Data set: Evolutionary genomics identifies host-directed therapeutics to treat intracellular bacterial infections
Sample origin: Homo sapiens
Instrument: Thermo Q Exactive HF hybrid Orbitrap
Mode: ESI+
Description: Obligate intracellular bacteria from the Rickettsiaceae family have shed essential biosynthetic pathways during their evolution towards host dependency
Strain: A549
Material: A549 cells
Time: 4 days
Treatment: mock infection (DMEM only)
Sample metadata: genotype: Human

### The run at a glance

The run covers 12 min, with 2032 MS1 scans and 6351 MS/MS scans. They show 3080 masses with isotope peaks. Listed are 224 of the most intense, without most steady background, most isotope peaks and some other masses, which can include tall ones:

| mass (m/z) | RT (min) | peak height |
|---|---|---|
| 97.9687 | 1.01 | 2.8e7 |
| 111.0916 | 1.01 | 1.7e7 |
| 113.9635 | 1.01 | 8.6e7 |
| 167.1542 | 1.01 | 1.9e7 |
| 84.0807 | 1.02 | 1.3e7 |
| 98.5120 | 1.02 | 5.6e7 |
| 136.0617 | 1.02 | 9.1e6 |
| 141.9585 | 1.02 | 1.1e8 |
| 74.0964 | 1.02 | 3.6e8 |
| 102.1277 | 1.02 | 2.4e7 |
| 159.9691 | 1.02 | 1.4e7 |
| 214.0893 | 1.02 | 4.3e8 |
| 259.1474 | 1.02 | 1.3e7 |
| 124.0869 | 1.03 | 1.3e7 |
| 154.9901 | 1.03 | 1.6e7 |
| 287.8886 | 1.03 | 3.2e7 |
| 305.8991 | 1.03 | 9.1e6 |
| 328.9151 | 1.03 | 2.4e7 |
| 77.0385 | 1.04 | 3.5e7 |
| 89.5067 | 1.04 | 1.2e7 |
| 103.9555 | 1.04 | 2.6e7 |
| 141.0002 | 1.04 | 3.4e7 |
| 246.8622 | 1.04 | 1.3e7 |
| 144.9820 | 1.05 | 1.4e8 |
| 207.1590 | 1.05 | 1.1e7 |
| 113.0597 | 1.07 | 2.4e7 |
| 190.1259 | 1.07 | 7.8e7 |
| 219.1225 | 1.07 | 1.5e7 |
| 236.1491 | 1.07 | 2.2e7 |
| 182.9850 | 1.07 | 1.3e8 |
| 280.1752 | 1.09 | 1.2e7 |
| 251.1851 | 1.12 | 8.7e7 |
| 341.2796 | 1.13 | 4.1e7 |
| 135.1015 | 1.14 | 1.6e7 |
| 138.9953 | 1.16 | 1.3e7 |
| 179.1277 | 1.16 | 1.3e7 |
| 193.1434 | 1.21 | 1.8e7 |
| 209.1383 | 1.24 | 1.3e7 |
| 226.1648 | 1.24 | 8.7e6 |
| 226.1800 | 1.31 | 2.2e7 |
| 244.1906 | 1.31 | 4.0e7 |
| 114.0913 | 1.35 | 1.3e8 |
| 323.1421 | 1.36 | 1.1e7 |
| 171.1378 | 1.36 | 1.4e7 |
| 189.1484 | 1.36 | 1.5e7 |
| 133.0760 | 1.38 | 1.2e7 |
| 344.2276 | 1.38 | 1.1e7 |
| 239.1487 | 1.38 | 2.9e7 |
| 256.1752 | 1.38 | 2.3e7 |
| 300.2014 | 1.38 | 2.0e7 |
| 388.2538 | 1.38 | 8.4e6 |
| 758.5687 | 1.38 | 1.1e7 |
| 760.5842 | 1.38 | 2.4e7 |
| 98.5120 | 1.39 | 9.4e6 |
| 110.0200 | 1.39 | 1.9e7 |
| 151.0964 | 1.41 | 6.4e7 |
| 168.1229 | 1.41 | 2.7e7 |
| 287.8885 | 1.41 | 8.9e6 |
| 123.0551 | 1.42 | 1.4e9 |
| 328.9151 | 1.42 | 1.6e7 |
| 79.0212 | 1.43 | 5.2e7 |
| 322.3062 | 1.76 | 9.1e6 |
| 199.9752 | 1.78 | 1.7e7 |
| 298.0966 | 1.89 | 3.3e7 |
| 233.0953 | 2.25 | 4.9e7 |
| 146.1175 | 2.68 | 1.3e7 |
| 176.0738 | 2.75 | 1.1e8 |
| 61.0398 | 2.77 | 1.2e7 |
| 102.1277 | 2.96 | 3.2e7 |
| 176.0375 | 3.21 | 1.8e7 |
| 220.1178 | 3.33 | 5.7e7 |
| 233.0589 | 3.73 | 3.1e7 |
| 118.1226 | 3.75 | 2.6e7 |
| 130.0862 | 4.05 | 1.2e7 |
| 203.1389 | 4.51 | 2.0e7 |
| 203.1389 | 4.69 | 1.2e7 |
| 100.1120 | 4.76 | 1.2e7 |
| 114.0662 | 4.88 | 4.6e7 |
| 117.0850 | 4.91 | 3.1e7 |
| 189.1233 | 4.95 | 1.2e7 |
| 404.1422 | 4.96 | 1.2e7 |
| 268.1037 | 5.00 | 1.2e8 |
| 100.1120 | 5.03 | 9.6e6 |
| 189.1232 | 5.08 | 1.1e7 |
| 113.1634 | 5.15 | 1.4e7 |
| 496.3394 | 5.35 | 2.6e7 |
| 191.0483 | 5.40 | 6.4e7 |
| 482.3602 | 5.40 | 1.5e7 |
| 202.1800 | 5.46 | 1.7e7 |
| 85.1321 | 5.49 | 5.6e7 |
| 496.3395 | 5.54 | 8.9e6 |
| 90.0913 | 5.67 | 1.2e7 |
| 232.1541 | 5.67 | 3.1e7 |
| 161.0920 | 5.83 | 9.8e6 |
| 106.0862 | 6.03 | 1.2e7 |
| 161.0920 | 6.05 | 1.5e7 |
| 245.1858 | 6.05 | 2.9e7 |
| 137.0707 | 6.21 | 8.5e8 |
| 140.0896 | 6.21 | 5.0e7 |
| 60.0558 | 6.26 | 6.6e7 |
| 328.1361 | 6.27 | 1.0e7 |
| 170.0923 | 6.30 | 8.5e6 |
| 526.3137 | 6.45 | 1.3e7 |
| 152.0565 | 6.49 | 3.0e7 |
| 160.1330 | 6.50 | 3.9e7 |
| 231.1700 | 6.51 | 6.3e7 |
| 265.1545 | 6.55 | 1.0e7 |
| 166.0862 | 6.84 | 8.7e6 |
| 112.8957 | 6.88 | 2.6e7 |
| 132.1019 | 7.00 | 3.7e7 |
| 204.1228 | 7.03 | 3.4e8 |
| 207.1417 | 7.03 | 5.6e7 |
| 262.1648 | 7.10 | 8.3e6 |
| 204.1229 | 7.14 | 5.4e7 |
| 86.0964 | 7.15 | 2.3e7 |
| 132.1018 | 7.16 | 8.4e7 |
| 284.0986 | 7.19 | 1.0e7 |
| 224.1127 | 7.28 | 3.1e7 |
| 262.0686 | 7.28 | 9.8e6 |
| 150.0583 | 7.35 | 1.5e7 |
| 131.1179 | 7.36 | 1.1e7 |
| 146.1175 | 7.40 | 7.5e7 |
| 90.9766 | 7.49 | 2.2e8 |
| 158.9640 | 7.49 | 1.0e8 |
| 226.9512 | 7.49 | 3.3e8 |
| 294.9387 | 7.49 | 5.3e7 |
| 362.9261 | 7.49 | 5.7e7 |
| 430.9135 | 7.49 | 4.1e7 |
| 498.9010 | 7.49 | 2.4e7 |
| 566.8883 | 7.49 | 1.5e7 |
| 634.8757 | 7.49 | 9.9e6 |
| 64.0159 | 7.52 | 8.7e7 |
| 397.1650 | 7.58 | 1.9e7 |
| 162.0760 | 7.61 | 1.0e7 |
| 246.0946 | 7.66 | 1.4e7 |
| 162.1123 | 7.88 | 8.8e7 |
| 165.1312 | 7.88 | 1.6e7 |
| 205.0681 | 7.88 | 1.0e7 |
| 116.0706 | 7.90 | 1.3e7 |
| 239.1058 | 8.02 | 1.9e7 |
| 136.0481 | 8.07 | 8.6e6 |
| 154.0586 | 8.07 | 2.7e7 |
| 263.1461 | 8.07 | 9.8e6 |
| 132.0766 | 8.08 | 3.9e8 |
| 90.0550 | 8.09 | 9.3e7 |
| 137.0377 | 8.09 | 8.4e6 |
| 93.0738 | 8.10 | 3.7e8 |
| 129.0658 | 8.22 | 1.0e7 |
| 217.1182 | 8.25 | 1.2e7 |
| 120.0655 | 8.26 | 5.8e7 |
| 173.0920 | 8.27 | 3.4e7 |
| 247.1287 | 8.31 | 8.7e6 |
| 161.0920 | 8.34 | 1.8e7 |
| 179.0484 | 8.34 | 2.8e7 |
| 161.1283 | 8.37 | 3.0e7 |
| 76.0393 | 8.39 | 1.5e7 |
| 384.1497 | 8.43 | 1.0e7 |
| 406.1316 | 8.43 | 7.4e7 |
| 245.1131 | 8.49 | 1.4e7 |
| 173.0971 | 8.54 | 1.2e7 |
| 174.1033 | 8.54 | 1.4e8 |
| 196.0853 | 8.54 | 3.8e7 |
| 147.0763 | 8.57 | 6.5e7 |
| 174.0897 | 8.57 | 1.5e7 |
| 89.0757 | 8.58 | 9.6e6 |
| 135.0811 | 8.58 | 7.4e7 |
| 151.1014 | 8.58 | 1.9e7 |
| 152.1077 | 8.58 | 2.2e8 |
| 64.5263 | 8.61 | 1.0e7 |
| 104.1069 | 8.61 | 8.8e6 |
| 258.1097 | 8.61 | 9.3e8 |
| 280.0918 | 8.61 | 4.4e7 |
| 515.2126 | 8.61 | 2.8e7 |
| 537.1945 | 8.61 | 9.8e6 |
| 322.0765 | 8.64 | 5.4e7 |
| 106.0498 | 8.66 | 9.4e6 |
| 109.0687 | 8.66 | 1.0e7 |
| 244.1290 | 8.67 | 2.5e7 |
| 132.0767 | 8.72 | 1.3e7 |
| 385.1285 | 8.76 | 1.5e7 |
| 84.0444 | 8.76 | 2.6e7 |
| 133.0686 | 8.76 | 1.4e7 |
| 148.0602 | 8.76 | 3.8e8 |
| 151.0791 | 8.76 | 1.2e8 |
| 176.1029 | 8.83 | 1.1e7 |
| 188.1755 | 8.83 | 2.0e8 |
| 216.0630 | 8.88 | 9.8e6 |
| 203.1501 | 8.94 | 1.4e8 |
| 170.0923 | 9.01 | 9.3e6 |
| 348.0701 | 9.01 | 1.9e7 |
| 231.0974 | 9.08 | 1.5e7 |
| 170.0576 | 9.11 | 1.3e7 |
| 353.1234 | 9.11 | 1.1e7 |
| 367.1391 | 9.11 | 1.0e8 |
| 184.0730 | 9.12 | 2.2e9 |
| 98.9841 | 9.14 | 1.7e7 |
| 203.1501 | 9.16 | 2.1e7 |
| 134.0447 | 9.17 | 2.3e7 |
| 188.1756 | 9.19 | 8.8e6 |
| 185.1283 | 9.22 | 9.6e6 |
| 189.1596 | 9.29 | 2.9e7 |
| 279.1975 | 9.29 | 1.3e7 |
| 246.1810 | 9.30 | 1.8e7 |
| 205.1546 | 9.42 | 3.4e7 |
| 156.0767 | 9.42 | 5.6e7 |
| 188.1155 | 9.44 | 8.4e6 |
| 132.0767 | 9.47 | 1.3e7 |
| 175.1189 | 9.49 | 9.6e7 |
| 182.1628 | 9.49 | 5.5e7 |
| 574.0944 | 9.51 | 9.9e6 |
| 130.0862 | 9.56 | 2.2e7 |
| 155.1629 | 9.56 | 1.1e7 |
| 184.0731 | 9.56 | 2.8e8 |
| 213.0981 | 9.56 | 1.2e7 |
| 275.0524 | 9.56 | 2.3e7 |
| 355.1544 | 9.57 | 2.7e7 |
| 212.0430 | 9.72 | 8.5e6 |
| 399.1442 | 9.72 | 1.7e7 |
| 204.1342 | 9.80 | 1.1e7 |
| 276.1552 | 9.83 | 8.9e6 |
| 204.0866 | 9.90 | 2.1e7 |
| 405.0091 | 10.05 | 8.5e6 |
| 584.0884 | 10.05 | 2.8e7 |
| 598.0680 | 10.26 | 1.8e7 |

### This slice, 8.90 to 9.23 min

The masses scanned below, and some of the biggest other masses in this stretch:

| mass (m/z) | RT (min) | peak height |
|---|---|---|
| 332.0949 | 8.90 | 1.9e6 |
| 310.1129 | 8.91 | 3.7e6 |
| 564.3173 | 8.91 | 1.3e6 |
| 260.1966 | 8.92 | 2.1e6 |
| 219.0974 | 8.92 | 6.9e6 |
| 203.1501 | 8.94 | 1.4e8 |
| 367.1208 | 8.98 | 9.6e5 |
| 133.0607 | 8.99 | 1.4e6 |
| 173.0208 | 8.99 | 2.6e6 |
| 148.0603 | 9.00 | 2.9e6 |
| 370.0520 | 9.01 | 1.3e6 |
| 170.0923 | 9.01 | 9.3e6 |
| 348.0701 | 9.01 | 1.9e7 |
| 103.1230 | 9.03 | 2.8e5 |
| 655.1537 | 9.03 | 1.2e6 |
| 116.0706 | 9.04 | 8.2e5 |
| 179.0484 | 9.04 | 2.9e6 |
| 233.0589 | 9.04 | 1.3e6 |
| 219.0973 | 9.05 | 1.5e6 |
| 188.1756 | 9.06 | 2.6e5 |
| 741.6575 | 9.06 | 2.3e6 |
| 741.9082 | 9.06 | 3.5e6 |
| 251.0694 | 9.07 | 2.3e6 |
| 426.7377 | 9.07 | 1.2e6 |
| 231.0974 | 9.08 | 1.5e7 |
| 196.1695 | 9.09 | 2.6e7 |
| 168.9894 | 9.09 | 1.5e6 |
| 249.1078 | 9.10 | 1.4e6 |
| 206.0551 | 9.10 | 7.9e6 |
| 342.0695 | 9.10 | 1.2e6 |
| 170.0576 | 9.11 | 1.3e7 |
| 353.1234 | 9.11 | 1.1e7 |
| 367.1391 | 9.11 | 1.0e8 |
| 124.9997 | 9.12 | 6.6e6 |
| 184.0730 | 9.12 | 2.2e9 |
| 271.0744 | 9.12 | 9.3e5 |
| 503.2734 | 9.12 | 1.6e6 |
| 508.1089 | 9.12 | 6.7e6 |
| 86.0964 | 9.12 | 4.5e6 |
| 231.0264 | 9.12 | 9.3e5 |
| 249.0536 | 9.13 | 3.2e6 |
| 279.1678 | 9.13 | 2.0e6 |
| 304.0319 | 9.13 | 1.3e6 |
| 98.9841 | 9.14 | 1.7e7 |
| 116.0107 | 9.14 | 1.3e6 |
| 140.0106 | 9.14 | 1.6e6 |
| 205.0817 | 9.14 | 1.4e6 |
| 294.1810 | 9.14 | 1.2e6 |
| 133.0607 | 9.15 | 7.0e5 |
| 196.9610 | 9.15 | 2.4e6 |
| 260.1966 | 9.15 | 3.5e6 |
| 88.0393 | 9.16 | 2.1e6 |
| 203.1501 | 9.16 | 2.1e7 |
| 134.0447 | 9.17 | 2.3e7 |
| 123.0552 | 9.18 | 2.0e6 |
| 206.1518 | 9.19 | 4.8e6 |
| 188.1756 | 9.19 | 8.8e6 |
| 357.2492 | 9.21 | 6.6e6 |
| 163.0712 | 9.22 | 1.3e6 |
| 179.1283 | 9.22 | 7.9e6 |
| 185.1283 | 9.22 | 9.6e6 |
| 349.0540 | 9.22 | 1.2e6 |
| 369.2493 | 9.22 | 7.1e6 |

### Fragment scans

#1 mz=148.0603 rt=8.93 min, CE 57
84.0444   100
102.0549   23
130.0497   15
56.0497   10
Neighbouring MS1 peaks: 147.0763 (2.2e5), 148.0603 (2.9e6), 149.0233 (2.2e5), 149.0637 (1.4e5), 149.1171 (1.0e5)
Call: Composition C5H10NO4+; not identified further. Confidence 1.00. Likely class: Carboxylic acids and derivatives. Possibly formed in the source.
Annotated peaks: m/z 56.0497 C3H6N+ (loss of C2H4O4); m/z 84.0444 C4H6NO+ (loss of CH2O2 + H2O); m/z 102.0549 C4H8NO2+ (loss of CH2O2); m/z 130.0497 C5H8NO3+ (loss of H2O)

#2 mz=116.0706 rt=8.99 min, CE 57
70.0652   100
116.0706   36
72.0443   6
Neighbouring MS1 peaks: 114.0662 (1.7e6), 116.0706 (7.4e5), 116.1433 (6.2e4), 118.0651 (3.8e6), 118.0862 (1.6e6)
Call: Composition C5H10NO2+; not identified further. Confidence 1.00. Likely class: Carboxylic acids and derivatives. Possibly formed in the source.
Annotated peaks: m/z 70.0652 C4H8N+ (loss of CH2O2); m/z 72.0443 C3H6NO+ (loss of C2H4O); m/z 116.0706 C5H10NO2+ (precursor)

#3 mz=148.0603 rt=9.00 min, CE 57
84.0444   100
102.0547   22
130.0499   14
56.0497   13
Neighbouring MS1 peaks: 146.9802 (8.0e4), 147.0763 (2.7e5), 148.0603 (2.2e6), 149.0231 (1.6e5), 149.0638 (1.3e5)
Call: Composition C5H10NO4+; not identified further. Confidence 1.00. Likely class: Carboxylic acids and derivatives. Possibly formed in the source.
Annotated peaks: m/z 56.0497 C3H6N+ (loss of C2H4O4); m/z 84.0444 C4H6NO+ (loss of CH2O2 + H2O); m/z 102.0547 C4H8NO2+ (loss of CH2O2); m/z 130.0499 C5H8NO3+ (loss of H2O)

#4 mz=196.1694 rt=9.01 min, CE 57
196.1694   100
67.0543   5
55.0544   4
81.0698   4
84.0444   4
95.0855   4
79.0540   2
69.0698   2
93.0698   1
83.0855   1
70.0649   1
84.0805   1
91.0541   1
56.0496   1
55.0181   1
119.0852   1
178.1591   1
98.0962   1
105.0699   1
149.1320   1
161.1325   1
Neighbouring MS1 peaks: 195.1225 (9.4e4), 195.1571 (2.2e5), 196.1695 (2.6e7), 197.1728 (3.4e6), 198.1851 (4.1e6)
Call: Composition C12H22NO+; not identified further. Confidence 1.00.
Annotated peaks: m/z 55.0181 C3H3O+; m/z 55.0544 C4H7+; m/z 56.0496 C3H6N+; m/z 67.0543 C5H7+; m/z 69.0698 C5H9+; m/z 70.0649 C4H8N+; m/z 79.0540 C6H7+; m/z 81.0698 C6H9+; m/z 83.0855 C6H11+; m/z 84.0444 C4H6NO+; m/z 84.0805 C5H10N+; m/z 91.0541 C7H7+; m/z 93.0698 C7H9+; m/z 95.0855 C7H11+; m/z 98.0962 C6H12N+ (loss of C6H10O); m/z 105.0699 C8H9+; m/z 119.0852 C9H11+; m/z 149.1320 C11H17+ (loss of CH5NO); m/z 161.1325 C12H17+ (loss of H2O + NH3); m/z 178.1591 C12H20N+ (loss of H2O); m/z 196.1694 C12H22NO+ (precursor)

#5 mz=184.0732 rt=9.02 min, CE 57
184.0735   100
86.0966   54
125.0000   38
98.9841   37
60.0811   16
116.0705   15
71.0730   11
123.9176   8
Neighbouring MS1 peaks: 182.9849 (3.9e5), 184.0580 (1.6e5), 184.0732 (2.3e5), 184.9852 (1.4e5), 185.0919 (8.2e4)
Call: Composition C5H15NO4P+; not identified further. Confidence 1.00.
Annotated peaks: m/z 60.0811 C3H10N+; m/z 86.0966 C5H12N+ (loss of H3PO4); m/z 98.9841 H4O4P+ (loss of C5H11N); m/z 125.0000 C2H6O4P+ (loss of C3H9N); m/z 184.0735 C5H15NO4P+ (precursor)

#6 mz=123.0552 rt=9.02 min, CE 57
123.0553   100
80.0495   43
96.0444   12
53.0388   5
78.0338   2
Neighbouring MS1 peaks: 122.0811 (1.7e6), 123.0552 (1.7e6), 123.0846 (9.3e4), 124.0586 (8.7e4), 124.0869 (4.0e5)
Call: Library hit: Nicotinamide; C6H6N2O; [M+H]+; NC(=O)c1cccnc1. Belongs to Organoheterocyclic compounds > Pyridines and derivatives.
Annotated peaks: m/z 53.0388 C4H5+ (loss of C2H2N2O); m/z 78.0338 C5H4N+ (loss of CH3NO); m/z 80.0495 C5H6N+ (loss of HNCO); m/z 96.0444 C5H6NO+ (loss of HCN); m/z 123.0553 C6H7N2O+ (precursor)

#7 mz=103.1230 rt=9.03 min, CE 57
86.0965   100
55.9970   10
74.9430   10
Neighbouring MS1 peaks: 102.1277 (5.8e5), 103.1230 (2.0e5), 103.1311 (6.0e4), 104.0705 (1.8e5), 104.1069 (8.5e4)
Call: Likely formula C5H14N2 ([M+H]+, ion C5H15N2+). Confidence 0.96. Likely class: Organonitrogen compounds.
Annotated peaks: m/z 86.0965 C5H12N+ (loss of NH3)
Candidates for C5H14N2 [M+H]+, with the chance of each: Cadaverine, NCCCCCN, p=27%; N-Isopropylethylenediamine, CC(C)NCCN, p=7%; 1-N'-propan-2-ylethane-1,1-diamine, CC(C)NC(C)N, p=6%; Dimethylaminopropylamine, CN(C)CCCN, p=6%; not listed, p=54%

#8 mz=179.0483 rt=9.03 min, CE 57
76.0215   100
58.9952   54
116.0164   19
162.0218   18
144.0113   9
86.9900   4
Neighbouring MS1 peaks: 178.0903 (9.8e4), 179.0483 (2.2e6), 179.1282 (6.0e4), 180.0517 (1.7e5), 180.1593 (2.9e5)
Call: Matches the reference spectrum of Cys-gly. Formula C5H10N2O3S, ion [M+H]+, structure NC(CS)C(O)=NCC(=O)O.
Annotated peaks: m/z 58.9952 C2H3S+; m/z 76.0215 C2H6NS+; m/z 86.9900 C3H3OS+ (loss of C2H8N2O2); m/z 116.0164 C4H6NOS+ (loss of CH5NO2)

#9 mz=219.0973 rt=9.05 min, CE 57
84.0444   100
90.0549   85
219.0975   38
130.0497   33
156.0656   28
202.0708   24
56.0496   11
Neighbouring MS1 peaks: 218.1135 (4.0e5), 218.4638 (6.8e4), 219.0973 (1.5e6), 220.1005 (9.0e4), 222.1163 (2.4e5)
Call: Putatively Gamma-Glutamylalanine (C8H14N2O5, [M+H]+): CC(NC(=O)CCC(N)C(=O)O)C(=O)O.
Annotated peaks: m/z 56.0496 C3H6N+; m/z 84.0444 C4H6NO+; m/z 90.0549 C3H8NO2+; m/z 130.0497 C5H8NO3+ (loss of C3H7NO2); m/z 156.0656 C7H10NO3+ (loss of CH5NO2); m/z 202.0708 C8H12NO5+ (loss of NH3); m/z 219.0975 C8H15N2O5+ (precursor)

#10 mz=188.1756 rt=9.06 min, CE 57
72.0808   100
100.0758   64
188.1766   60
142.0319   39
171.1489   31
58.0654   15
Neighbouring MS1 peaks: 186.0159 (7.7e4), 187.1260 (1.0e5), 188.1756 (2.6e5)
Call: Likely formula C9H21N3O ([M+H]+, ion C9H22N3O+). Confidence 1.00.
Annotated peaks: m/z 58.0654 C3H8N+; m/z 72.0808 C4H10N+; m/z 100.0758 C5H10NO+ (loss of C4H12N2); m/z 171.1489 C9H19N2O+ (loss of NH3); m/z 188.1766 C9H22N3O+ (precursor)
Candidates for C9H21N3O [M+H]+, with the chance of each: N1-Acetylspermidine, CC(=O)NCCCNCCCCN, p=22%; N8-Acetylspermidine, CC(=O)NCCCCNCCCN, p=4%; not listed, p=74%

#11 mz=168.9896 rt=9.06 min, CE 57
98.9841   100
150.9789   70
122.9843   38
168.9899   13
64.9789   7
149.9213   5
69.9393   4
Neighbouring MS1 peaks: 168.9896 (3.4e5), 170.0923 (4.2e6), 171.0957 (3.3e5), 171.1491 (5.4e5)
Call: Likely formula C3H5O6P ([M+H]+, ion C3H6O6P+). Confidence 0.98.
Annotated peaks: m/z 98.9841 H4O4P+ (loss of C3H2O2); m/z 122.9843 C2H4O4P+ (loss of CH2O2); m/z 150.9789 C3H4O5P+ (loss of H2O); m/z 168.9899 C3H6O6P+ (precursor)

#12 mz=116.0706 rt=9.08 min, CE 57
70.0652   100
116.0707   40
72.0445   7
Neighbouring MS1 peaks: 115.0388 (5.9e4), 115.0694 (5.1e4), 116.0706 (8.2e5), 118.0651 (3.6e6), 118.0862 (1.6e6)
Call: Composition C5H10NO2+; not identified further. Confidence 1.00. Likely class: Carboxylic acids and derivatives. Possibly formed in the source.
Annotated peaks: m/z 70.0652 C4H8N+ (loss of CH2O2); m/z 72.0445 C3H6NO+ (loss of C2H4O); m/z 116.0707 C5H10NO2+ (precursor)

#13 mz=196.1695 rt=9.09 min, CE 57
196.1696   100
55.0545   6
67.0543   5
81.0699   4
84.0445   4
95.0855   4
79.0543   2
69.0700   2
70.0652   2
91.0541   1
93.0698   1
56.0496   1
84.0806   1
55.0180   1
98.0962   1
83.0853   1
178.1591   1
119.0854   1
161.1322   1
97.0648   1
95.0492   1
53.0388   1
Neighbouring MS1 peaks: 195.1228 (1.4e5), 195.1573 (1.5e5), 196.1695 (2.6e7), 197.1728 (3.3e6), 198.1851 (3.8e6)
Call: Likely formula C12H21NO ([M+H]+, ion C12H22NO+). Confidence 0.74.
Annotated peaks: m/z 53.0388 C4H5+; m/z 55.0180 C3H3O+; m/z 55.0545 C4H7+; m/z 56.0496 C3H6N+; m/z 67.0543 C5H7+; m/z 69.0700 C5H9+; m/z 70.0652 C4H8N+; m/z 79.0543 C6H7+; m/z 81.0699 C6H9+; m/z 83.0853 C6H11+; m/z 84.0445 C4H6NO+; m/z 84.0806 C5H10N+; m/z 91.0541 C7H7+; m/z 93.0698 C7H9+; m/z 95.0492 C6H7O+; m/z 95.0855 C7H11+; m/z 97.0648 C6H9O+ (loss of C6H13N); m/z 98.0962 C6H12N+ (loss of C6H10O); m/z 119.0854 C9H11+; m/z 161.1322 C12H17+ (loss of H2O + NH3); m/z 178.1591 C12H20N+ (loss of H2O); m/z 196.1696 C12H22NO+ (precursor)
Candidates for C12H21NO [M+H]+, with the chance of each: 5-[(E)-oct-1-enyl]pyrrolidin-2-one, CCCCCCC=CC1CCC(=O)N1, p=16%; not listed, p=84%

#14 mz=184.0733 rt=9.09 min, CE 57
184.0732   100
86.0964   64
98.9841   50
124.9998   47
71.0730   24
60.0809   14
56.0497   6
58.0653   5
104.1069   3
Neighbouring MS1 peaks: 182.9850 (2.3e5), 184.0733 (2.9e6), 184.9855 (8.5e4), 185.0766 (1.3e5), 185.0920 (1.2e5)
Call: Composition C5H15NO4P+; not identified further. Confidence 1.00.
Annotated peaks: m/z 56.0497 C3H6N+; m/z 58.0653 C3H8N+; m/z 60.0809 C3H10N+; m/z 86.0964 C5H12N+ (loss of H3PO4); m/z 98.9841 H4O4P+ (loss of C5H11N); m/z 104.1069 C5H14NO+ (loss of HPO3); m/z 124.9998 C2H6O4P+ (loss of C3H9N); m/z 184.0732 C5H15NO4P+ (precursor)

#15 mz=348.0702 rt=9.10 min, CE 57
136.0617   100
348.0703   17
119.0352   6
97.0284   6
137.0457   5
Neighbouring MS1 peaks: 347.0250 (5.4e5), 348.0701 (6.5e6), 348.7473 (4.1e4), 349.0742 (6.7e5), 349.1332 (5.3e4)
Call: adenosine 5'-monophosphate, C10H14N5O7P, [M+H]+, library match (level 2). SMILES OC1C(O)C(COP(=O)(O)O)OC1n1cnc2c(N)ncnc21 The spectrum does not separate it from 3'-AMP (Nc1ncnc2c1ncn2C1OC(CO)C(OP(=O)(O)O)C1O). Class: Nucleosides, nucleotides, and analogues / Purine nucleotides.
Annotated peaks: m/z 97.0284 C5H5O2+; m/z 119.0352 C5H3N4+; m/z 136.0617 C5H6N5+; m/z 137.0457 C5H5N4O+; m/z 348.0703 C10H15N5O7P+ (precursor)

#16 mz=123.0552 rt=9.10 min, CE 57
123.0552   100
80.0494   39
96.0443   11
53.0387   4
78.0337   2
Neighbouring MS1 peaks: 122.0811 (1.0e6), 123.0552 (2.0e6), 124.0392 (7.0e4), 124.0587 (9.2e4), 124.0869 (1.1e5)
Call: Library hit: Nicotinamide; C6H6N2O; [M+H]+; NC(=O)c1cccnc1.
Annotated peaks: m/z 53.0387 C4H5+ (loss of C2H2N2O); m/z 78.0337 C5H4N+ (loss of CH3NO); m/z 80.0494 C5H6N+ (loss of HNCO); m/z 96.0443 C5H6NO+ (loss of HCN); m/z 123.0552 C6H7N2O+ (precursor)

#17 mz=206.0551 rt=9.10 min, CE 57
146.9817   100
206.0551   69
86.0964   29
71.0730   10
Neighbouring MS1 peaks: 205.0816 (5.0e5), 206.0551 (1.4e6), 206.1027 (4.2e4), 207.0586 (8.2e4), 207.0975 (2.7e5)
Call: Comes out with scan 5, and the two masses fit one molecule, C5H14NO4P, as [M+H]+ there and [M+Na]+ here. Likely Phosphocholine, C[N+](C)(C)CCOP(=O)([O-])O or a close isomer (C5H14NO4P, [M+Na]+). Confidence 0.78. Likely class: Organic phosphoric acids and derivatives.
Annotated peaks: m/z 86.0964 C5H12N+; m/z 146.9817 C2H5NaO4P+ (loss of C3H9N); m/z 206.0551 C5H14NNaO4P+ (precursor)
Candidates for C5H14NO4P [M+Na]+, with the chance of each: Phosphocholine, C[N+](C)(C)CCOP(=O)([O-])O, p=45%; not listed, p=55%

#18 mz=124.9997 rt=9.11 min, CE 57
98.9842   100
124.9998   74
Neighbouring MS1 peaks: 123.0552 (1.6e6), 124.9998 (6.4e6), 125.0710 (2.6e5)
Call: Appears at about the same time as scan 14, whose fragments include this mass, so it may be a piece formed before the scan. From this scan alone: Composition C2H6O4P+; not identified further. Possibly formed in the source. Confidence 0.98.
Annotated peaks: m/z 98.9842 H4O4P+ (loss of C2H2); m/z 124.9998 C2H6O4P+ (precursor)

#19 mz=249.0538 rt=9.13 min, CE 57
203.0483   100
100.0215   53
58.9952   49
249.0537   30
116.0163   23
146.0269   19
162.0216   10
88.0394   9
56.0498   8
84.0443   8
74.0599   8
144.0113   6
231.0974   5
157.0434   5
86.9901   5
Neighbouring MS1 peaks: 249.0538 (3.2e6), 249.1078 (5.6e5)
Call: Likely formula C8H12N2O5S ([M+H]+, ion C8H13N2O5S+). Confidence 0.98.
Annotated peaks: m/z 56.0498 C3H6N+; m/z 58.9952 C2H3S+; m/z 74.0599 C3H8NO+; m/z 84.0443 C4H6NO+; m/z 86.9901 C3H3OS+; m/z 88.0394 C3H6NO2+; m/z 100.0215 C4H6NS+; m/z 116.0163 C4H6NOS+; m/z 144.0113 C5H6NO2S+; m/z 146.0269 C5H8NO2S+; m/z 157.0434 C6H9N2OS+ (loss of C2H4O4); m/z 162.0216 C5H8NO3S+ (loss of C3H5NO2); m/z 203.0483 C7H11N2O3S+ (loss of CH2O2); m/z 249.0537 C8H13N2O5S+ (precursor)
Candidates for C8H12N2O5S [M+H]+, with the chance of each: CC1(C(=O)O)NC(C(=O)NCC(=O)O)CS1 (in silico), p=17%; O=C(O)CNC(=O)C1CSCC(C(=O)O)N1 (in silico), p=3%; not listed, p=80%

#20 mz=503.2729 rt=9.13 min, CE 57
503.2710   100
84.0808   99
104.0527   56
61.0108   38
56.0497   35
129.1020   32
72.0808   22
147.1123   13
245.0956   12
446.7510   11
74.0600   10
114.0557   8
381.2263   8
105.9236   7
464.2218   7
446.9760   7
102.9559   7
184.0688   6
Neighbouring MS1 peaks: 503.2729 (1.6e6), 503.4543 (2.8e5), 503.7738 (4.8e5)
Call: By mass alone: 129.1020 C6H13N2O+, 84.0808 C5H10N+, 74.0600 C3H8NO+, 72.0808 C4H10N+, 56.0497 C3H6N+. Possible markers: 84.0808 (lysine or pipecolate immonium).

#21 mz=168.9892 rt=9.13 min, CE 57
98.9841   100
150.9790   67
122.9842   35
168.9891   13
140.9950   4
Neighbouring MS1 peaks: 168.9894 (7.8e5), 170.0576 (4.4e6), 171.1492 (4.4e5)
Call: Likely formula C3H5O6P ([M+H]+, ion C3H6O6P+). Confidence 0.98.
Annotated peaks: m/z 98.9841 H4O4P+ (loss of C3H2O2); m/z 122.9842 C2H4O4P+ (loss of CH2O2); m/z 140.9950 C2H6O5P+ (loss of CO); m/z 150.9790 C3H4O5P+ (loss of H2O); m/z 168.9891 C3H6O6P+ (precursor)

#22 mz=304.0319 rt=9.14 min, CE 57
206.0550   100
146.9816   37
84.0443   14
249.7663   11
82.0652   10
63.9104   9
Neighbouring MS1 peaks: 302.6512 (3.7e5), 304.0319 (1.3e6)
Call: Ion formula probably C5H17NNaO8P2+. Confidence 0.72.
Annotated peaks: m/z 82.0652 C5H8N+; m/z 84.0443 C4H6NO+; m/z 206.0550 C5H14NNaO4P+ (loss of H3PO4)

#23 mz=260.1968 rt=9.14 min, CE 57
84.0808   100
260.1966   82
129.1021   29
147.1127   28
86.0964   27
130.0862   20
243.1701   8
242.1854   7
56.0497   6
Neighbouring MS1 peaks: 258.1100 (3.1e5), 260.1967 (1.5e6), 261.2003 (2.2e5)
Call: Level 2: H-Lys-Leu-OH | C12H25N3O3 | [M+H]+ | CC(C)CC(NC(=O)C(N)CCCCN)C(=O)O Ambiguous: isoleucyl-lysine (CCC(C)C(N)C(=O)NC(CCCCN)C(=O)O) fits too. Class: Organic acids and derivatives > Carboxylic acids and derivatives.
Annotated peaks: m/z 56.0497 C3H6N+; m/z 84.0808 C5H10N+; m/z 86.0964 C5H12N+; m/z 129.1021 C6H13N2O+; m/z 130.0862 C6H12NO2+; m/z 147.1127 C6H15N2O2+; m/z 242.1854 C12H24N3O2+ (loss of H2O); m/z 243.1701 C12H23N2O3+ (loss of NH3); m/z 260.1966 C12H26N3O3+ (precursor)

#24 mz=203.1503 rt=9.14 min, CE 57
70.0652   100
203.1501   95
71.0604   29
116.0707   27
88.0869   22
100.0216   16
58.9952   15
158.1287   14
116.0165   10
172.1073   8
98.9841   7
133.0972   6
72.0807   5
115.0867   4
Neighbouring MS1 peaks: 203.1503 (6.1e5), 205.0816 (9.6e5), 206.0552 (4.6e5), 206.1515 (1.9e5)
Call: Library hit: Symmetric dimethylarginine; C8H18N4O2; [M+H]+; CN=C(NC)NCCCC(N)C(=O)O. Ambiguous: N,N-dimethylarginine (CN(C)C(=N)NCCCC(N)C(=O)O) fits too. Compound class: Carboxylic acids and derivatives.
Annotated peaks: m/z 70.0652 C4H8N+; m/z 71.0604 C3H7N2+; m/z 72.0807 C4H10N+; m/z 88.0869 C3H10N3+; m/z 115.0867 C5H11N2O+ (loss of C3H8N2O); m/z 116.0707 C5H10NO2+ (loss of C3H9N3); m/z 133.0972 C5H13N2O2+ (loss of C3H6N2); m/z 158.1287 C7H16N3O+ (loss of CH3NO); m/z 172.1073 C7H14N3O2+ (loss of CH5N); m/z 203.1501 C8H19N4O2+ (precursor)

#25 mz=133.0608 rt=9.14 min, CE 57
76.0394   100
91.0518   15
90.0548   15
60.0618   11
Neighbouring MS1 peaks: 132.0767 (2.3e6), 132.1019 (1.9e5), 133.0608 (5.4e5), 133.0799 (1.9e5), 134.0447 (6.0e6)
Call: Composition C4H9N2O3+; not identified further. Confidence 1.00.
Annotated peaks: m/z 76.0394 C2H6NO2+ (loss of C2H3NO); m/z 90.0548 C3H8NO2+ (loss of HNCO)

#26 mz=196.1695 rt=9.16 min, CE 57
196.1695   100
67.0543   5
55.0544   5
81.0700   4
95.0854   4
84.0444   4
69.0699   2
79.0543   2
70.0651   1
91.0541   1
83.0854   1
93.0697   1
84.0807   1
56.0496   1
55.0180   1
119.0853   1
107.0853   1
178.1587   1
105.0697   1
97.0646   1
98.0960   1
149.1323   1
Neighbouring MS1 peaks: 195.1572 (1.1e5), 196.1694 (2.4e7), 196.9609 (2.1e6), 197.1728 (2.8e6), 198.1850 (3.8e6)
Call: Likely formula C12H21NO ([M+H]+, ion C12H22NO+). Confidence 0.75.
Annotated peaks: m/z 55.0180 C3H3O+; m/z 55.0544 C4H7+; m/z 56.0496 C3H6N+; m/z 67.0543 C5H7+; m/z 69.0699 C5H9+; m/z 70.0651 C4H8N+; m/z 79.0543 C6H7+; m/z 81.0700 C6H9+; m/z 83.0854 C6H11+; m/z 84.0444 C4H6NO+; m/z 84.0807 C5H10N+; m/z 91.0541 C7H7+; m/z 93.0697 C7H9+; m/z 95.0854 C7H11+; m/z 97.0646 C6H9O+ (loss of C6H13N); m/z 98.0960 C6H12N+ (loss of C6H10O); m/z 105.0697 C8H9+; m/z 107.0853 C8H11+ (loss of C4H11NO); m/z 119.0853 C9H11+; m/z 149.1323 C11H17+ (loss of CH5NO); m/z 178.1587 C12H20N+ (loss of H2O); m/z 196.1695 C12H22NO+ (precursor)
Candidates for C12H21NO [M+H]+, with the chance of each: 5-[(E)-oct-1-enyl]pyrrolidin-2-one, CCCCCCC=CC1CCC(=O)N1, p=16%; not listed, p=84%

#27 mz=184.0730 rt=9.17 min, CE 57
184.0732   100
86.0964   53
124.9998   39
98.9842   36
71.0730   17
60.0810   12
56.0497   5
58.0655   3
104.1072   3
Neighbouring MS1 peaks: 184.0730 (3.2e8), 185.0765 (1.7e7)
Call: Appears at about the same time as scan 17, and together they fit one molecule, C5H14NO4P, as [M+Na]+ there and [M+H]+ here. That would make the ion C5H15NO4P+.
Annotated peaks: m/z 56.0497 C3H6N+; m/z 58.0655 C3H8N+; m/z 60.0810 C3H10N+; m/z 86.0964 C5H12N+ (loss of H3PO4); m/z 98.9842 H4O4P+ (loss of C5H11N); m/z 104.1072 C5H14NO+ (loss of HPO3); m/z 124.9998 C2H6O4P+ (loss of C3H9N); m/z 184.0732 C5H15NO4P+ (precursor)

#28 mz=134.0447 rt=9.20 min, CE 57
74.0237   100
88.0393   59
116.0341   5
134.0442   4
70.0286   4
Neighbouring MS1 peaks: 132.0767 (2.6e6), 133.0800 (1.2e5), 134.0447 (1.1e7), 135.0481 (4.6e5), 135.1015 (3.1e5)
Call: Aspartic acid, NC(CC(=O)O)C(=O)O; C4H7NO4, [M+H]+. No standard was run. Confidence 0.97.
Annotated peaks: m/z 70.0286 C3H4NO+ (loss of CH2O2 + H2O); m/z 74.0237 C2H4NO2+ (loss of C2H4O2); m/z 88.0393 C3H6NO2+ (loss of CH2O2); m/z 116.0341 C4H6NO3+ (loss of H2O); m/z 134.0442 C4H8NO4+ (precursor)
Candidates for C4H7NO4 [M+H]+, with the chance of each: Aspartic acid, NC(CC(=O)O)C(=O)O, p=97%; not listed, p=3%

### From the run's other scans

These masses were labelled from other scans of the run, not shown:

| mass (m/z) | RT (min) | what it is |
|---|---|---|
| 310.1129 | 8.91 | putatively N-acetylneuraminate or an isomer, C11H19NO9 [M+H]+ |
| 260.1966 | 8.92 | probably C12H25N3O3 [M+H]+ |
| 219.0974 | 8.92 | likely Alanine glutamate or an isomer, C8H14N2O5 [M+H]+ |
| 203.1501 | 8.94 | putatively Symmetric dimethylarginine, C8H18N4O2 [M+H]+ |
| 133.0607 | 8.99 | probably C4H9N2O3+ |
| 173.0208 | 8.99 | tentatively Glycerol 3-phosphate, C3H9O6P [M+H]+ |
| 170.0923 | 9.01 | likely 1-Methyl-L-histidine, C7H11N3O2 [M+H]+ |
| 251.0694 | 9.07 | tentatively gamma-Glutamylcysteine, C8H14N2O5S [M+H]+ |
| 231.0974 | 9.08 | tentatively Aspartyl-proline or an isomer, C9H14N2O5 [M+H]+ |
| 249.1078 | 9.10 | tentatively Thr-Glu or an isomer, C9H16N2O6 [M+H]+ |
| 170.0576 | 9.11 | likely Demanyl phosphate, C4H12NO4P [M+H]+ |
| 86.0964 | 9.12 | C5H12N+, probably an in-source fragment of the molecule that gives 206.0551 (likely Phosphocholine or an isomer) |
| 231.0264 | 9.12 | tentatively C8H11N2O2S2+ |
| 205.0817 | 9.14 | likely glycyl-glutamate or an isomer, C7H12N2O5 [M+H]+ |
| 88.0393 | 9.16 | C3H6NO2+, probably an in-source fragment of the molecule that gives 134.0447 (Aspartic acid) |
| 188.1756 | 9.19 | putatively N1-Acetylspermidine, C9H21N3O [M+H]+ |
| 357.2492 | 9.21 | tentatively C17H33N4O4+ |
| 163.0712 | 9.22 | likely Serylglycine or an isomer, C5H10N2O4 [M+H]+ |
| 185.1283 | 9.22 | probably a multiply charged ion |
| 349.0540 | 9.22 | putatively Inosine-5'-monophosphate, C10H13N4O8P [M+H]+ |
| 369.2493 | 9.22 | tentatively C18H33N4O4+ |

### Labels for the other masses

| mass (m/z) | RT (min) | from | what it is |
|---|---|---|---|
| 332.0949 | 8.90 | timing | probably [M+Na]+ of the molecule that gives 310.1129 (putatively N-acetylneuraminate or an isomer) |
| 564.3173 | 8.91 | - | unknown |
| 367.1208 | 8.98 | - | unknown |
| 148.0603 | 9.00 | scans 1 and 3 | C5H10NO4+ |
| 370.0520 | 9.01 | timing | probably [M+Na]+ of the molecule that gives 348.0701 (putatively adenosine 5'-monophosphate or an isomer) |
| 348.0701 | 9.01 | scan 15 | putatively adenosine 5'-monophosphate or an isomer, C10H14N5O7P [M+H]+ |
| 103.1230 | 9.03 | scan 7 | probably C5H14N2 [M+H]+ |
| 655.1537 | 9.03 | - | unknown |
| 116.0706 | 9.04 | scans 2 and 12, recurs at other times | C5H10NO2+ (perhaps background, or a peak's tail) |
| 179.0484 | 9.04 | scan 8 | putatively Cys-gly, C5H10N2O3S [M+H]+ |
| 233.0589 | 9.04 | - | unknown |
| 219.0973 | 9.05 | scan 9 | putatively Gamma-Glutamylalanine, C8H14N2O5 [M+H]+ |
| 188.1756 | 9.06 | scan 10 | probably C9H21N3O [M+H]+ |
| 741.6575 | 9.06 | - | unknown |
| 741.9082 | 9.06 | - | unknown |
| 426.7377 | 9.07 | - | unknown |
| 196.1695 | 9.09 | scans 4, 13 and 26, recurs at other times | probably C12H21NO [M+H]+ (perhaps background, or a peak's tail) |
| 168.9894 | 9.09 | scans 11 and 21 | probably C3H5O6P [M+H]+ |
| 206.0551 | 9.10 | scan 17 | likely Phosphocholine or an isomer, C5H14NO4P [M+Na]+ |
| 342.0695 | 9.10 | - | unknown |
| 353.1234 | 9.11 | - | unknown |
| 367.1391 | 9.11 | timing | probably [2M+H]+ of the molecule that gives 206.0551 (likely Phosphocholine or an isomer) |
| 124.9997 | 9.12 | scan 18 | C2H6O4P+ |
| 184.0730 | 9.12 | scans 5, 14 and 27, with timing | probably [M+H]+ of the molecule that gives 206.0551 (likely Phosphocholine or an isomer) |
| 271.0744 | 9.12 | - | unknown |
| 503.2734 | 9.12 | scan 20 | unknown |
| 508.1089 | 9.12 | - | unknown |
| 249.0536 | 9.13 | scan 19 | probably C8H12N2O5S [M+H]+ |
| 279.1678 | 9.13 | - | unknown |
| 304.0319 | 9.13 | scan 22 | tentatively C5H17NNaO8P2+ |
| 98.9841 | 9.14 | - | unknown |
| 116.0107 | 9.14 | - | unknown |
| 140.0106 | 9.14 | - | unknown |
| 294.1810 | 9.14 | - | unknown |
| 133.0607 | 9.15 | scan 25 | C4H9N2O3+ |
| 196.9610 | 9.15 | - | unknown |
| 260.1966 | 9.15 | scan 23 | putatively H-Lys-Leu-OH or an isomer, C12H25N3O3 [M+H]+ |
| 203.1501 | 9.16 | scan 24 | putatively Symmetric dimethylarginine or an isomer, C8H18N4O2 [M+H]+ |
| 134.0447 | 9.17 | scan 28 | Aspartic acid, C4H7NO4 [M+H]+ |
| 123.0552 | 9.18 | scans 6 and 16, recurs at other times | putatively Nicotinamide, C6H6N2O [M+H]+ (perhaps background, or a peak's tail) |
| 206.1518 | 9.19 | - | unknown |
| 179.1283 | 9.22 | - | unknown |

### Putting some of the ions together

- At 8.91 min, 2 masses probably come from one molecule, putatively N-acetylneuraminate or an isomer (C11H19NO9): 310.1129 [M+H]+ and 332.0949 [M+Na]+.
- At 9.01 min, 2 masses probably come from one molecule, putatively adenosine 5'-monophosphate or an isomer (C10H14N5O7P): 348.0701 [M+H]+ and 370.0520 [M+Na]+.
- At 9.10 min, 4 masses probably come from one molecule, likely Phosphocholine or an isomer (C5H14NO4P): 206.0551 [M+Na]+, 184.0730 [M+H]+, 367.1391 [2M+H]+ and 86.0964 fragment.
- At 9.17 min, 2 masses probably come from one molecule, Aspartic acid (C4H7NO4): 134.0447 [M+H]+ and 88.0393 fragment.